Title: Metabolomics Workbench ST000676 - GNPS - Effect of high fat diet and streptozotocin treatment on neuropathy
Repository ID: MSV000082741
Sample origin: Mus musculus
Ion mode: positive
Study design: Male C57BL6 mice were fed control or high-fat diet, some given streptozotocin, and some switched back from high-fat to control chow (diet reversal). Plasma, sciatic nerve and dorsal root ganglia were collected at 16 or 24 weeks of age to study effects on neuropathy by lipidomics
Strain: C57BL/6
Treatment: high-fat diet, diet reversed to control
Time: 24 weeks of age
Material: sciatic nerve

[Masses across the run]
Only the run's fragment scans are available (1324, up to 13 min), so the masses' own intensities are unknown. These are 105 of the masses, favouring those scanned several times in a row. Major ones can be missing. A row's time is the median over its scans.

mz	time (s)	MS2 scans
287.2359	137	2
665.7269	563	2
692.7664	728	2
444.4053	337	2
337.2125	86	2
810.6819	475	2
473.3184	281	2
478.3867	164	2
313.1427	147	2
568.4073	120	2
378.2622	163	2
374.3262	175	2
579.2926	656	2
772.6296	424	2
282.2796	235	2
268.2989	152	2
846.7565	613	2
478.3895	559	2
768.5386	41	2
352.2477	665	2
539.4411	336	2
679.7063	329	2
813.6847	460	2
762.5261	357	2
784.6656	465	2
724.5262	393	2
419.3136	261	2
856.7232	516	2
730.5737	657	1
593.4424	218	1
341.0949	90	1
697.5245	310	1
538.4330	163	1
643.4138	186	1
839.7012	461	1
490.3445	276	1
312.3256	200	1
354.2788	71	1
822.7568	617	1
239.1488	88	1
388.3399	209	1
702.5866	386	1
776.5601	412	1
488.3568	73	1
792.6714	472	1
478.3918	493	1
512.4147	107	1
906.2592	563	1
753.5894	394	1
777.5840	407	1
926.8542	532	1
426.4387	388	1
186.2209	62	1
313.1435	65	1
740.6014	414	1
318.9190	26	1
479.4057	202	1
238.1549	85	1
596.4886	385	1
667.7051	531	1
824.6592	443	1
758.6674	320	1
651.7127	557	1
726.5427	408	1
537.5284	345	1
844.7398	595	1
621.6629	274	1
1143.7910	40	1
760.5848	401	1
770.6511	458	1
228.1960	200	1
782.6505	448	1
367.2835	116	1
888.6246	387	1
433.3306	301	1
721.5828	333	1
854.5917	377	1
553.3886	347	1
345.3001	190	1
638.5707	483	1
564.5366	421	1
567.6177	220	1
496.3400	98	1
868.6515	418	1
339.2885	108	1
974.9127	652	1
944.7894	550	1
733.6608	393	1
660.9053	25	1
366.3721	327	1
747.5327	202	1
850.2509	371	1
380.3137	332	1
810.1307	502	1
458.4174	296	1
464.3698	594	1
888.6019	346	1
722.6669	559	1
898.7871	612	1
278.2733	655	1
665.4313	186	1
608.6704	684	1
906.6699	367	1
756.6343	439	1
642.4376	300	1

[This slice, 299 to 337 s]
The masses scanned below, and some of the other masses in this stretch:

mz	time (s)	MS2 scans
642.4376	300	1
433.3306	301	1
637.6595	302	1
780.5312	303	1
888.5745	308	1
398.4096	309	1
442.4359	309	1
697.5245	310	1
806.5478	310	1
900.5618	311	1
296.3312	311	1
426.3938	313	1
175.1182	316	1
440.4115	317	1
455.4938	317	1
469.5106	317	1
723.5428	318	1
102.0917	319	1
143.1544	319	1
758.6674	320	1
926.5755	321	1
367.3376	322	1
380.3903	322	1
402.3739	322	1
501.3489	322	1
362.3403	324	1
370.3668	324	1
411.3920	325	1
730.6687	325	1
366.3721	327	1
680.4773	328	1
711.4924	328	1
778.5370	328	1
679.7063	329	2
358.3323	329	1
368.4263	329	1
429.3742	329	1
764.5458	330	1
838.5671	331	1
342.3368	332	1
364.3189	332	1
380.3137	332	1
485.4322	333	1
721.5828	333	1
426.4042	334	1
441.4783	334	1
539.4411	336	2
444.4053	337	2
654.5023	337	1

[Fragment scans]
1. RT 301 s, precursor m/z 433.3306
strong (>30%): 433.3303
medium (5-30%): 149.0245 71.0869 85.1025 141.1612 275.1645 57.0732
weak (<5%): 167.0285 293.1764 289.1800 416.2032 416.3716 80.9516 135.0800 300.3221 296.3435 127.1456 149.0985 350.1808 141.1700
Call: Composition C27H45O4+; not identified further. A better scan would help confirm this.

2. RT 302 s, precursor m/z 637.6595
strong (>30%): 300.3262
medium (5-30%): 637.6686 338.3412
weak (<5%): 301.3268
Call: Tentative composition C41H85N2O2+. Estimated probability 0.59.
Peaks:
- 300.3262 = C19H42NO+
- 338.3412 = C22H44NO+

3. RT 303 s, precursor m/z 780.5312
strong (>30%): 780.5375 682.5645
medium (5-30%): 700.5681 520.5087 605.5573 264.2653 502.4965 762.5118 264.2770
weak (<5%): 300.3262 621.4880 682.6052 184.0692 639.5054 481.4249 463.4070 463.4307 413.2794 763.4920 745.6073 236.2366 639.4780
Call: No formula scored well. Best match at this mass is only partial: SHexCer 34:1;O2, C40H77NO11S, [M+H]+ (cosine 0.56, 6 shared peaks).

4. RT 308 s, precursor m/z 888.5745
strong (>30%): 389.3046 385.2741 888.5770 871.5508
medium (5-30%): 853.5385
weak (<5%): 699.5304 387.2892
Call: Tentative composition C50H83NO10P+.
Peaks:
- 385.2741 = C25H37O3+
- 389.3046 = C25H41O3+
- 853.5385 = C50H78O9P+
- 871.5508 = C50H80O10P+
- 888.5770 = C50H83NO10P+ precursor

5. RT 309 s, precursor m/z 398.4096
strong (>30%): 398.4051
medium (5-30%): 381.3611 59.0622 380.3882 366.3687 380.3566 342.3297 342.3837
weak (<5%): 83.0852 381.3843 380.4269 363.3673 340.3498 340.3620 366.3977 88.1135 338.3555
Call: Precursor loses NH3 to 381.3843. Small ions: 83.0852 C6H11+. No formula scored well. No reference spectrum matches.

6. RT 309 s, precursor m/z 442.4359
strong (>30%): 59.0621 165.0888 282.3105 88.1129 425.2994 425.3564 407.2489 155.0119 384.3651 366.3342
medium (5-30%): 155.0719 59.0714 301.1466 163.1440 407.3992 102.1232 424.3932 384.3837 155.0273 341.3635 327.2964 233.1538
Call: Precursor loses H2O + NH3 to 407.3992. Small ions: 88.1129 C5H14N+. No formula scored well. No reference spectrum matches.

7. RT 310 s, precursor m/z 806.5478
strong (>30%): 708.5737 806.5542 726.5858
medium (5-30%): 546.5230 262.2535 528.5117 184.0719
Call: Precursor loses H3PO4 to 708.5737. No formula scored well. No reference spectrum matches. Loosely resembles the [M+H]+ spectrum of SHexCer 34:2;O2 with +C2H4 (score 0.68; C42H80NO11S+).

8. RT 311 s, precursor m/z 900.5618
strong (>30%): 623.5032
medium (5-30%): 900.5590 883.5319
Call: Likely formula C47H79O13P ([M+NH4]+, ion C47H83NO13P+). Estimated probability 0.90.
Peaks:
- 883.5319 = C47H80O13P+
- 900.5590 = C47H83NO13P+ precursor

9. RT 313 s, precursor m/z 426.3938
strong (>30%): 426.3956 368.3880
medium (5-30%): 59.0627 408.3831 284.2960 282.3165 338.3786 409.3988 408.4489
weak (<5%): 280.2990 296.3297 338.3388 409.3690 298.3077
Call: Likely formula C26H51NO3 ([M+H]+, ion C26H52NO3+). Estimated probability 0.82.
Peaks:
- 280.2990 = C19H38N+
- 282.3165 = C19H40N+
- 284.2960 = C18H38NO+
- 296.3297 = C20H42N+
- 338.3388 = C22H44NO+
- 338.3786 = C23H48N+
- 368.3880 = C24H50NO+
- 408.3831 = C26H50NO2+
- 426.3956 = C26H52NO3+ precursor

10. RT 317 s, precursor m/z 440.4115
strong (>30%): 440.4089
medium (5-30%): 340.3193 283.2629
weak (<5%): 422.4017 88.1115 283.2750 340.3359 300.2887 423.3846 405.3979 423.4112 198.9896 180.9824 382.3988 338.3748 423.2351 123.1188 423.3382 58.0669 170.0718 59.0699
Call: Tentative composition C27H54NO3+. Estimated probability 0.70.
Peaks:
- 88.1115 = C5H14N+
- 283.2629 = C18H35O2+
- 300.2887 = C18H38NO2+
- 340.3193 = C21H42NO2+
- 423.3846 = C27H51O3+
- 440.4089 = C27H54NO3+ precursor

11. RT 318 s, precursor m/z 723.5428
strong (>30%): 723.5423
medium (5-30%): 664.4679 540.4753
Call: Tentatively the lipid SM 34:2;O2 (C39H77N2O6P, [M+Na]+). Estimated probability 0.55.
Peaks:
- 664.4679 = C36H68NNaO6P+
- 723.5423 = C39H77N2NaO6P+ precursor

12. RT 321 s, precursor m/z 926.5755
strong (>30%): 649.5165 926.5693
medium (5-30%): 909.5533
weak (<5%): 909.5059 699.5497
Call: [M+NH4]+ of PI 40:7, C49H81O13P (rule-based lipid annotation).
Peaks:
- 909.5533 = C49H82O13P+
- 926.5693 = C49H85NO13P+ precursor

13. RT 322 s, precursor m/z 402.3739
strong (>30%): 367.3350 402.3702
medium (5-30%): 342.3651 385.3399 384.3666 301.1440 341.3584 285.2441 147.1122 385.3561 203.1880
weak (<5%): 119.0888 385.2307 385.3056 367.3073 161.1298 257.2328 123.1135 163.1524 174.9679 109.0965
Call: Composition C27H48NO+; not identified further. Estimated probability 0.99. Likely class: Steroids and steroid derivatives.
Peaks:
- 367.3350 = C27H43+
- 402.3702 = C27H48NO+ precursor

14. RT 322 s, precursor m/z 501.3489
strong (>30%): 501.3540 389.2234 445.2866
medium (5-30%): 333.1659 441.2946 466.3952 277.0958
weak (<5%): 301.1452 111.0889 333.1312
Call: Precursor loses C4H8 to 445.2866. Candidate ion formulas, none certain: C33H45N2O2+ 0.08. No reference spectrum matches.

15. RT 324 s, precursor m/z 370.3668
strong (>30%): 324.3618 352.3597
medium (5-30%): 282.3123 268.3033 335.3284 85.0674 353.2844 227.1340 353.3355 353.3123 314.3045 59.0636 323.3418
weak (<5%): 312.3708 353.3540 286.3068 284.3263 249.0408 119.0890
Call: Composition C23H48NO2+; not identified further.

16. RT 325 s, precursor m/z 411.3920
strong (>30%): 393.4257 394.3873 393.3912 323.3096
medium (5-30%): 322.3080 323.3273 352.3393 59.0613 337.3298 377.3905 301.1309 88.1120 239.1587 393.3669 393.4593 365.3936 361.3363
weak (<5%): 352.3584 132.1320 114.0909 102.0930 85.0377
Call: Tentative composition C25H51N2O2+. This ion alone may not settle the call.

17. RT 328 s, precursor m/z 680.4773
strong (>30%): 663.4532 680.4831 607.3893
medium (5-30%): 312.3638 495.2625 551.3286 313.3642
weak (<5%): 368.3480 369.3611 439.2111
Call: Composition C42H67NO4P+; not identified further. Estimated probability 0.91.
Peaks:
- 312.3638 = C21H46N+
- 495.2625 = C30H40O4P+
- 551.3286 = C34H48O4P+
- 607.3893 = C38H56O4P+
- 663.4532 = C42H64O4P+
- 680.4831 = C42H67NO4P+ precursor

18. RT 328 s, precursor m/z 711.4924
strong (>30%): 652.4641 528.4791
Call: Tentative composition C42H67N2O7+. This ion alone may not settle the call. Estimated probability 0.78.
Peaks:
- 528.4791 = C35H62NO2+
- 652.4641 = C41H64O6+•

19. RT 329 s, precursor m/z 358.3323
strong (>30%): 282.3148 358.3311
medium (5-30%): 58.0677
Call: Tentative composition C21H44NO3+. Estimated probability 0.69.
Peaks:
- 282.3148 = C19H40N+
- 358.3311 = C21H44NO3+ precursor

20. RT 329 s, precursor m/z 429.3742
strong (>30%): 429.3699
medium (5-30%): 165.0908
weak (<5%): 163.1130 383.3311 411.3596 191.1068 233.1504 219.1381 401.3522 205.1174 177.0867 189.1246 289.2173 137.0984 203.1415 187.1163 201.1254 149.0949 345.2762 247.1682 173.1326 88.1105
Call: Composition C29H49O2+; not identified further. A better scan would help confirm this. Estimated probability 0.97.
Peaks:
- 149.0949 = C10H13O+
- 165.0908 = C10H13O2+
- 173.1326 = C13H17+
- 191.1068 = C12H15O2+
- 203.1415 = C14H19O+
- 219.1381 = C14H19O2+
- 247.1682 = C16H23O2+
- 289.2173 = C19H29O2+
- 345.2762 = C23H37O2+
- 383.3311 = C27H43O+
- 411.3596 = C29H47O+
- 429.3699 = C29H49O2+ precursor
Chance of each structure for C29H48O2 [M+H]+:
- 0.24 Cc1c(C)c2c(c(C)c1O)C=CC(C)(CCCC(C)CCCC(C)CCCC(C)C)O2
- 0.04 C=C(C)C(CCC(C)CCCC(C)C)CCC1(C)CCc2c(C)c(O)c(C)c(C)c2O1
- 0.72 other

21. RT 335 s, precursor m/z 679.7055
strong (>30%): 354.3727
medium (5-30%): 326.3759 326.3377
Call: Candidate ion formulas, none certain: C44H91N2O2+ 0.17. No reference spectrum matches.

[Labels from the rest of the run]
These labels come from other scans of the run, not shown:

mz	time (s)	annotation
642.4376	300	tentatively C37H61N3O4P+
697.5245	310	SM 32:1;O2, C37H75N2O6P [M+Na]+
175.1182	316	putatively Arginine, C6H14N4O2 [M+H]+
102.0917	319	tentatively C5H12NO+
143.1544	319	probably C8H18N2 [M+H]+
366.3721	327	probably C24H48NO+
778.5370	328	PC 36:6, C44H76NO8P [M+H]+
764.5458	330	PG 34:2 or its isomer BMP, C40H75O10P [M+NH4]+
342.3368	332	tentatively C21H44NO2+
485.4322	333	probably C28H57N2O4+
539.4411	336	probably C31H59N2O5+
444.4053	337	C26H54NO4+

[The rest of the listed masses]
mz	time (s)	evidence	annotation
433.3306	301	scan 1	probably C27H45O4+
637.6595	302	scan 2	tentatively C41H85N2O2+
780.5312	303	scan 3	unassigned
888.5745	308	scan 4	tentatively C50H83NO10P+
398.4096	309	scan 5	unassigned
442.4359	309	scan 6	unassigned
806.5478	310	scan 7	unassigned
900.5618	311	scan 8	probably C47H79O13P [M+NH4]+
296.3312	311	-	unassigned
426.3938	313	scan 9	probably C26H51NO3 [M+H]+
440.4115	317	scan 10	tentatively C27H54NO3+
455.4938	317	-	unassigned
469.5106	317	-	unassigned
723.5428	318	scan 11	tentatively SM 34:2;O2, C39H77N2O6P [M+Na]+
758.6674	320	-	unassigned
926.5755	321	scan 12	PI 40:7, C49H81O13P [M+NH4]+
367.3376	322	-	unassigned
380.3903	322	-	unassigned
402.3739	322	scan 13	C27H48NO+
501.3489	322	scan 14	unassigned
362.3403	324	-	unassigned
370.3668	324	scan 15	probably C23H48NO2+
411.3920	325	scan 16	tentatively C25H51N2O2+
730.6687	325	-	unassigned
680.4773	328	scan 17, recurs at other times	C42H67NO4P+ (perhaps background, or a peak's tail)
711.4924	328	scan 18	tentatively C42H67N2O7+
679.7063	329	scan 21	unassigned
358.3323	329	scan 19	tentatively C21H44NO3+
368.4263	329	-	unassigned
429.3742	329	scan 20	probably C29H49O2+
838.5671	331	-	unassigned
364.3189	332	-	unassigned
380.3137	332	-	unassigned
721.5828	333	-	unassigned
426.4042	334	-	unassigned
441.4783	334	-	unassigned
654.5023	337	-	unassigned